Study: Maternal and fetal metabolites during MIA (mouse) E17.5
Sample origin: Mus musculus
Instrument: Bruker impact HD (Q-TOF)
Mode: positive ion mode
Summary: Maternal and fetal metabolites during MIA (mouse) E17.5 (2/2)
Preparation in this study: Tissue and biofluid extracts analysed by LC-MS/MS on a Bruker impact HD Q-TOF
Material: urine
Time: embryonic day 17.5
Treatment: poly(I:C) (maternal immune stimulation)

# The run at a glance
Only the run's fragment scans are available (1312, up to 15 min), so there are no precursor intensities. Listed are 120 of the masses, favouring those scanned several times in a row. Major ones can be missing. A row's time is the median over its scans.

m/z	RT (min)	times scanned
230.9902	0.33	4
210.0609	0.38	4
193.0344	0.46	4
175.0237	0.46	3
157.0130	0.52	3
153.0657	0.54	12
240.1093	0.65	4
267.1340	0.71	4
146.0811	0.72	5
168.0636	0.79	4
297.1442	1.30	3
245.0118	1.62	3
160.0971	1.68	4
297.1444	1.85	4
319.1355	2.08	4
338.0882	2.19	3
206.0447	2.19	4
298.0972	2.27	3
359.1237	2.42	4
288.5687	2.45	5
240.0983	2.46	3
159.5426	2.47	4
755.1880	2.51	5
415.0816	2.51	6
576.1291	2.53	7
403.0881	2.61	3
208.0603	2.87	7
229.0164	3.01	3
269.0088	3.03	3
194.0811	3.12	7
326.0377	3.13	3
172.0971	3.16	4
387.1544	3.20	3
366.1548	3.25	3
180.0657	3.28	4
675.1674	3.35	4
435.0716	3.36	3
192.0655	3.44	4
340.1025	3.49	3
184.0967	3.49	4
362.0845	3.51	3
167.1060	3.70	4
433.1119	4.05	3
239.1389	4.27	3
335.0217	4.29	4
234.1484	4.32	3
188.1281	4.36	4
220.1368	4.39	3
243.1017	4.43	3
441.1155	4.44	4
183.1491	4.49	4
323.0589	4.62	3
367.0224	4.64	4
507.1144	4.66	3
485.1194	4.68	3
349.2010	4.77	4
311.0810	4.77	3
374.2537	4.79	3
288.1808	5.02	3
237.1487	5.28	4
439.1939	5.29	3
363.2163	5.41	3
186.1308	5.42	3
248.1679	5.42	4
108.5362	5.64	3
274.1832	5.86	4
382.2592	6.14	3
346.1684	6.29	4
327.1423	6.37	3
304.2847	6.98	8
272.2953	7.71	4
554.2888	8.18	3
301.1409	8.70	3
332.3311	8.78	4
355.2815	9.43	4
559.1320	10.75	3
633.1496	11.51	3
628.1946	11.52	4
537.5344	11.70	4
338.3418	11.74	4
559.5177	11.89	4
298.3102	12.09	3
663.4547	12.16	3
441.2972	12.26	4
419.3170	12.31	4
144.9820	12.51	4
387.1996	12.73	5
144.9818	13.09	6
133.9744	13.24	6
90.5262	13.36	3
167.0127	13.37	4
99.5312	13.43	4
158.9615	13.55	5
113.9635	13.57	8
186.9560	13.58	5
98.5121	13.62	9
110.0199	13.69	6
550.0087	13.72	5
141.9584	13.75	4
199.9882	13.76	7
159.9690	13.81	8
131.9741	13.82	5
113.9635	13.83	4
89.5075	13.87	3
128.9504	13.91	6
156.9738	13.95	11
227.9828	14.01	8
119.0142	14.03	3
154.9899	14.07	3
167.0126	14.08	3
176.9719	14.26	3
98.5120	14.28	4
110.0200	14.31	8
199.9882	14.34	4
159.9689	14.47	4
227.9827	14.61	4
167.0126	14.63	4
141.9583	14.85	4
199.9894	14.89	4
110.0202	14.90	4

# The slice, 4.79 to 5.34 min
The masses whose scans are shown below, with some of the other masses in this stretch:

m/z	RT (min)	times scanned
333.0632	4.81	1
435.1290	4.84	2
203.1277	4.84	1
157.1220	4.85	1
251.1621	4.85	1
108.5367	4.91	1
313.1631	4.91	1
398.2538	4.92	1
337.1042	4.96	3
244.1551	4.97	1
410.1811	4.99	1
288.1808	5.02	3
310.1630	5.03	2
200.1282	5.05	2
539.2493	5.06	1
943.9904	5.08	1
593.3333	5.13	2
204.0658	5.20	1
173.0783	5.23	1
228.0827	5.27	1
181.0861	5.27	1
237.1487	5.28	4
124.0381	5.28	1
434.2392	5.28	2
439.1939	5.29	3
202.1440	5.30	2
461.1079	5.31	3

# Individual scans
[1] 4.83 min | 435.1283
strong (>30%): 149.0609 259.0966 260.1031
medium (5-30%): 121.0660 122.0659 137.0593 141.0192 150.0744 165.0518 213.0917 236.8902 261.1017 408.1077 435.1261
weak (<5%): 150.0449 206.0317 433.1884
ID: Ion C21H23O10+, likely [M+H]+ of C21H22O10; structure open.
Candidates for C21H22O10 [M+H]+, with the chance of each: 0.21 CC(C(=O)c1ccc(OC2OC(C(=O)O)C(O)C(O)C2O)cc1O)c1ccc(O)cc1; 0.06 O=C(CCc1ccccc1O)c1cc(OC2OC(C(=O)O)C(O)C(O)C2O)ccc1O; 0.04 O=C(CCc1ccccc1O)c1cc(O)ccc1OC1OC(C(=O)O)C(O)C(O)C1O; 0.69 something else
Fragment ions: 121.0660 C8H9O+; 137.0593 C8H9O2+; 141.0192 C6H5O4+; 149.0609 C9H9O2+; 213.0917 C14H13O2+; 259.0966 C15H15O4+; 435.1261 C21H23O10+ precursor

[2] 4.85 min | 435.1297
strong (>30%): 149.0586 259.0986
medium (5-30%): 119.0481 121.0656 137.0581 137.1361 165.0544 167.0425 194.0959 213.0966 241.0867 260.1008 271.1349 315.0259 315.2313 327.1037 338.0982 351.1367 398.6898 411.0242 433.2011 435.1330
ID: Ion C21H23O10+, likely [M+H]+ of C21H22O10; structure open.
Fragment ions: 119.0481 C8H7O+; 121.0656 C8H9O+; 149.0586 C9H9O2+; 165.0544 C9H9O3+; 241.0867 C15H13O3+; 259.0986 C15H15O4+; 271.1349 C17H19O3+; 435.1330 C21H23O10+ precursor

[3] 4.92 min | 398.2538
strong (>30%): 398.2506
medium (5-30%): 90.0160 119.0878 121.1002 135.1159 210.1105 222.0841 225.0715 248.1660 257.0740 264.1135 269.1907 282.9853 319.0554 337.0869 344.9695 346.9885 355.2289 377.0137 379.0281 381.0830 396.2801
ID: Tentative composition C21H36NO6+.

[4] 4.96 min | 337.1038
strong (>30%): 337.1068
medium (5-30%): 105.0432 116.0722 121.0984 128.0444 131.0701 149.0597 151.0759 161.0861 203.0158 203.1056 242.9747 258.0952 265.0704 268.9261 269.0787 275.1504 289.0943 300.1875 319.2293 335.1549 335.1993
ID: Tentative composition C18H18NaO5+. This scan alone may not settle the call.

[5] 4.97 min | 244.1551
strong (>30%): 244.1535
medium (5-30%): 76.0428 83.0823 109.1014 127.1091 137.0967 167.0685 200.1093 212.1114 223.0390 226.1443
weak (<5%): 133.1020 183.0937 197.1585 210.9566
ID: Composition C12H22NO4+; not identified further. This scan alone may not settle the call.

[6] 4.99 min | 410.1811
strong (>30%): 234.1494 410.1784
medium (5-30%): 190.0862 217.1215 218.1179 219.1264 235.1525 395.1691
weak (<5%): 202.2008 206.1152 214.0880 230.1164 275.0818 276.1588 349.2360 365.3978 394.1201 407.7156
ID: Tentative composition C20H28NO8+. This scan alone may not settle the call.
Fragment ions: 190.0862 C11H12NO2+; 214.0880 C13H12NO2+; 217.1215 C14H17O2+; 218.1179 C13H16NO2+; 230.1164 C14H16NO2+; 234.1494 C14H20NO2+; 276.1588 C16H22NO3+; 410.1784 C20H28NO8+ precursor

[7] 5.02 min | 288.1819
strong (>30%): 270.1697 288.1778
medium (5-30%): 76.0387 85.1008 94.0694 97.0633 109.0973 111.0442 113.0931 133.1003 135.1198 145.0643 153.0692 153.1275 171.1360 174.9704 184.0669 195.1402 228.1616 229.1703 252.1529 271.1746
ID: Tentative composition C14H26NO5+. This scan alone may not settle the call.
Fragment ions: 76.0387 C2H6NO2+; 85.1008 C6H13+; 111.0442 C6H7O2+; 133.1003 C10H13+; 145.0643 C10H9O+; 153.0692 C12H9+; 153.1275 C10H17O+; 270.1697 C14H24NO4+ (loss of H2O); 288.1778 C14H26NO5+ precursor

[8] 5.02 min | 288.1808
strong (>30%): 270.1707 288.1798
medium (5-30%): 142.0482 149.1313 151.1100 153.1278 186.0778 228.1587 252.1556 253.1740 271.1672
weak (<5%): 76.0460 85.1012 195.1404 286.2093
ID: Tentative composition C14H26NO5+.
Fragment ions: 85.1012 C6H13+; 149.1313 C11H17+; 153.1278 C10H17O+; 228.1587 C12H22NO3+ (loss of C2H4O2); 270.1707 C14H24NO4+ (loss of H2O); 288.1798 C14H26NO5+ precursor

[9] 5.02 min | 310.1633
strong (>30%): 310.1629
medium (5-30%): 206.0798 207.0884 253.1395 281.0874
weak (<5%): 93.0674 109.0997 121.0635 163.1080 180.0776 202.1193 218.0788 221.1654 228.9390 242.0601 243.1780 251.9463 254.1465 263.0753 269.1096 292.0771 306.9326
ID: Tentative composition C14H25NNaO5+. This ion alone may not settle the call.

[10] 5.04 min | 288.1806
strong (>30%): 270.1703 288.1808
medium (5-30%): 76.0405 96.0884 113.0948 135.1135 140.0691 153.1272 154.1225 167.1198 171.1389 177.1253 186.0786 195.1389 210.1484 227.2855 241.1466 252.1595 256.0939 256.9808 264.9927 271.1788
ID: Tentative composition C14H26NO5+.
Fragment ions: 76.0405 C2H6NO2+; 113.0948 C7H13O+; 153.1272 C10H17O+; 154.1225 C9H16NO+; 171.1389 C10H19O2+; 195.1389 C12H19O2+ (loss of C2H7NO3); 210.1484 C12H20NO2+ (loss of C2H6O3); 252.1595 C14H22NO3+ (loss of 2 H2O); 270.1703 C14H24NO4+ (loss of H2O); 288.1808 C14H26NO5+ precursor

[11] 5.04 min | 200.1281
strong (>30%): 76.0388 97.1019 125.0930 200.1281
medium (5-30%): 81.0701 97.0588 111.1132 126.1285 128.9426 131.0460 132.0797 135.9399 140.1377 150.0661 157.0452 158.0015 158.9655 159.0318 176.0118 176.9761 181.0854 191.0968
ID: Ion C10H18NO3+, likely [M+H]+ of C10H17NO3; structure open. Likely class: Carboxylic acids and derivatives.
Fragment ions: 76.0388 C2H6NO2+; 81.0701 C6H9+; 97.1019 C7H13+; 126.1285 C8H16N+ (loss of C2H2O3); 132.0797 C9H10N+; 200.1281 C10H18NO3+ precursor

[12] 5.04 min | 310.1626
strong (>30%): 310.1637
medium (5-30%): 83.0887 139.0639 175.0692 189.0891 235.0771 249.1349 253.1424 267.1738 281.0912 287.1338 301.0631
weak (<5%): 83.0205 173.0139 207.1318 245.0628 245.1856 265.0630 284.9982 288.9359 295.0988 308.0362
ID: Tentative composition C14H25NNaO5+. This ion alone may not settle the call.

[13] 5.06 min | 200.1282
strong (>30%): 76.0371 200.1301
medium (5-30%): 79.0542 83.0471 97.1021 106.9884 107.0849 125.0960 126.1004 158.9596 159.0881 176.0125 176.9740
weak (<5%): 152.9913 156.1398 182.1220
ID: Neutral losses: C2H5NO2 to 125.0960.

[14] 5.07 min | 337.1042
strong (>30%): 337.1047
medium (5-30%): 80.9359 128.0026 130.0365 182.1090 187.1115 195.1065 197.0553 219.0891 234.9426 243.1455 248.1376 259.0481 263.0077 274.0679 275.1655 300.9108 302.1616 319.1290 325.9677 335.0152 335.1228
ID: Tentative composition C18H18NaO5+. This scan alone may not settle the call.

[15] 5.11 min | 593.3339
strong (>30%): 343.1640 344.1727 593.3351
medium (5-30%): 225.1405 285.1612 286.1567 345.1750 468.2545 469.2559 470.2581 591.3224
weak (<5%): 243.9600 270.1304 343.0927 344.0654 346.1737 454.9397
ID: Ion C33H45N4O6+, likely [M+H]+ of C33H44N4O6; structure open. Likely class: Tetrapyrroles and derivatives.
Candidates for C33H44N4O6 [M+H]+, with the chance of each: 0.12 CCC1=C(C)C(=O)NC1CC1=NC(=Cc2[nH]c(CC3NC(=O)C(CC)C3C)c(C)c2CCC(=O)O)C(CCC(=O)O)=C1C (in silico); 0.04 CCC=C(C)C(Cc1[nH]c(C=C2N=C(CC3NC(=O)C(C)=C3CC)C(C)=C2CCC(=O)O)c(CCC(=O)O)c1C)NC=O; 0.84 something else
Fragment ions: 225.1405 C15H17N2+; 285.1612 C17H21N2O2+; 343.0927 C17H15N2O6+; 346.1737 C18H24N3O4+; 468.2545 C31H34NO3+; 469.2559 C28H37O6+; 593.3351 C33H45N4O6+ precursor

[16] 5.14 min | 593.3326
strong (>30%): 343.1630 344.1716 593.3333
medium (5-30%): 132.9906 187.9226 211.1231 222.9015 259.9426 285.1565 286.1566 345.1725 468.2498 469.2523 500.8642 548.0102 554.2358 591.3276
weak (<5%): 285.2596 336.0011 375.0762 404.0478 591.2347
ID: Ion C33H45N4O6+, likely [M+H]+ of C33H44N4O6; structure open. Likely class: Tetrapyrroles and derivatives. This scan alone may not settle the call.
Candidates for C33H44N4O6 [M+H]+, with the chance of each: 0.10 CCC1=C(C)C(=O)NC1CC1=NC(=Cc2[nH]c(CC3NC(=O)C(CC)C3C)c(C)c2CCC(=O)O)C(CCC(=O)O)=C1C (in silico); 0.03 CCC=C(C)C(Cc1[nH]c(C=C2N=C(CC3NC(=O)C(C)=C3CC)C(C)=C2CCC(=O)O)c(CCC(=O)O)c1C)NC=O; 0.87 something else
Fragment ions: 211.1231 C14H15N2+; 285.1565 C12H21N4O4+; 285.2596 C21H33+; 469.2523 C30H33N2O3+

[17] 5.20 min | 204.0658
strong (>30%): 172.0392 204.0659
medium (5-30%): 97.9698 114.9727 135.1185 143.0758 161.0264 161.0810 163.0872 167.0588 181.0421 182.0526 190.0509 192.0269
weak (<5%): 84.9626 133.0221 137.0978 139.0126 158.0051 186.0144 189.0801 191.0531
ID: Ion C11H10NO3+, likely [M+H]+ of C11H9NO3; structure open.
Candidates for C11H9NO3 [M+H]+, with the chance of each: 0.15 COC(=O)c1c[nH]c(=O)c2ccccc12; 0.07 methyl 4-oxo-1H-quinoline-3-carboxylate, COC(=O)c1c[nH]c2ccccc2c1=O; 0.78 something else
Fragment ions: 172.0392 C10H6NO2+ (loss of CH4O); 190.0509 C10H8NO3+ (loss of CH2); 204.0659 C11H10NO3+ precursor

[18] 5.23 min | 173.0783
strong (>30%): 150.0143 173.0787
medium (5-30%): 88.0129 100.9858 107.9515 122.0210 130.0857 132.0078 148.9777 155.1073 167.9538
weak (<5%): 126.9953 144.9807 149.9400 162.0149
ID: Tentative composition C6H14NaO4+. The call may need more than this one scan. Some main peaks are unassigned, so the spectrum may be mixed.

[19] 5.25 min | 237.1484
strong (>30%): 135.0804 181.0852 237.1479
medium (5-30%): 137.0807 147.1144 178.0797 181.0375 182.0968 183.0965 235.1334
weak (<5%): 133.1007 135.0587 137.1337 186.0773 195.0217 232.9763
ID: Tentative composition C14H21O3+. This ion alone may not settle the call.
Fragment ions: 133.1007 C10H13+; 135.0804 C9H11O+; 137.1337 C10H17+; 181.0852 C10H13O3+ (loss of C4H8); 237.1479 C14H21O3+ precursor

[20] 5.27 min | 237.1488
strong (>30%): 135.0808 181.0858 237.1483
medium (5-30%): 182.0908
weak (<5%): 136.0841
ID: Composition C14H21O3+; not identified further.
Fragment ions: 135.0808 C9H11O+; 181.0858 C10H13O3+ (loss of C4H8); 237.1483 C14H21O3+ precursor

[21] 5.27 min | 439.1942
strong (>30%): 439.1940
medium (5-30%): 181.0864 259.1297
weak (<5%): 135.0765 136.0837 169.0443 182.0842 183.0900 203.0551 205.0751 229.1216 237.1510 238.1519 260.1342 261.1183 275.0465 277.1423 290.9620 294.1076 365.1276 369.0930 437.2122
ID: Tentative composition C20H32NaO9+. This ion alone may not settle the call.
Fragment ions: 181.0864 C10H13O3+; 203.0551 C8H11O6+; 259.1297 C14H20NaO3+; 439.1940 C20H32NaO9+ precursor

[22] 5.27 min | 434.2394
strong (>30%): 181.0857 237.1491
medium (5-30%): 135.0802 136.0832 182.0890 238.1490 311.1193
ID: Ion C20H36NO9+, likely [M+NH4]+ of C20H32O9; structure open.
Fragment ions: 135.0802 C9H11O+; 181.0857 C10H13O3+; 237.1491 C14H21O3+

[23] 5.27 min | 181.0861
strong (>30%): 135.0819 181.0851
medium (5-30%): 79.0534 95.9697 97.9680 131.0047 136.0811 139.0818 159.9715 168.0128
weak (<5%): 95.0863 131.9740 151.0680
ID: Ion C10H13O3+, likely [M+H]+ of C10H12O3; structure open.

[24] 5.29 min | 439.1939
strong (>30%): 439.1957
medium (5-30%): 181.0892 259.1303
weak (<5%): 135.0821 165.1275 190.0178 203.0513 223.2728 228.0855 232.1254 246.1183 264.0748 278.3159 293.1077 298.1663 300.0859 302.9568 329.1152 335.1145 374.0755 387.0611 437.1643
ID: Comes out with scan 22, and together they fit one molecule, C20H32O9, as [M+NH4]+ there and [M+Na]+ here. So this ion is probably C20H32NaO9+.

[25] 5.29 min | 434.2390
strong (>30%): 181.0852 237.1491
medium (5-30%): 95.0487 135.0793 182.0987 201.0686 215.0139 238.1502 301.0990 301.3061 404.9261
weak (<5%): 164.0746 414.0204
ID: Tentative composition C20H36NO9+.
Fragment ions: 95.0487 C6H7O+; 135.0793 C9H11O+; 181.0852 C10H13O3+; 201.0686 C16H9+; 237.1491 C14H21O3+

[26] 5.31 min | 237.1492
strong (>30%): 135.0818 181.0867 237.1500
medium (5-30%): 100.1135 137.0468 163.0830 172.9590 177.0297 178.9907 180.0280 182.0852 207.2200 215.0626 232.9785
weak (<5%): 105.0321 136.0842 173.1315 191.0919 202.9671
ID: Neutral losses: C4H8 to 181.0867.

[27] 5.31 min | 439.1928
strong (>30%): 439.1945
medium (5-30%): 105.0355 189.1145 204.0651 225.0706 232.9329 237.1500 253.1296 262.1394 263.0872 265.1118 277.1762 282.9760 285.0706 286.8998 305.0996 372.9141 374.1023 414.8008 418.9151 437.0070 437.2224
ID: Comes out with scan 22, and together they fit one molecule, C20H32O9, as [M+NH4]+ there and [M+Na]+ here. So this ion is probably C20H32NaO9+.

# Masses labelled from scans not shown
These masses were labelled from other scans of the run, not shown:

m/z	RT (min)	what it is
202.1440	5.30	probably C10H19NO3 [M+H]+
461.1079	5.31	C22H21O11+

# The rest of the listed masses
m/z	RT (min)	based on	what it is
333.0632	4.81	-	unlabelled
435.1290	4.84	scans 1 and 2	probably C21H22O10 [M+H]+
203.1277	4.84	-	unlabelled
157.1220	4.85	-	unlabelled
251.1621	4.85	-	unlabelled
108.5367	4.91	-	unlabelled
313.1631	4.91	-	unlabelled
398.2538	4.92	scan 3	tentatively C21H36NO6+
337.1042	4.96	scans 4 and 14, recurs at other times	tentatively C18H18NaO5+ (perhaps background, or a peak's tail)
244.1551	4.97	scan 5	probably C12H22NO4+
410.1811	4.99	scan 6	tentatively C20H28NO8+
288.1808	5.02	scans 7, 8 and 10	tentatively C14H26NO5+
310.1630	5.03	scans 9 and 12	tentatively C14H25NNaO5+
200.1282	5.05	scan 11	probably C10H17NO3 [M+H]+
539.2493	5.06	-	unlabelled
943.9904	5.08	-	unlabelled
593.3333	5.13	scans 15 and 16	probably C33H44N4O6 [M+H]+
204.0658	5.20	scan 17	probably C11H9NO3 [M+H]+
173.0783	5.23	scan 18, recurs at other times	tentatively C6H14NaO4+ (the spectrum may be mixed) (perhaps background, or a peak's tail)
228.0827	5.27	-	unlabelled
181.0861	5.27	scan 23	probably C10H12O3 [M+H]+
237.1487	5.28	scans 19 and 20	tentatively C14H21O3+
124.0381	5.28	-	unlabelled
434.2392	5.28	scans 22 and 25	probably C20H32O9 [M+NH4]+
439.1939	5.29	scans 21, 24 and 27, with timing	probably [M+Na]+ of the molecule that gives 434.2392 (C20H32O9)

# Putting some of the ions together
- At 5.28 min, 2 masses probably come from one molecule, C20H32O9: 434.2392 [M+NH4]+ and 439.1939 [M+Na]+.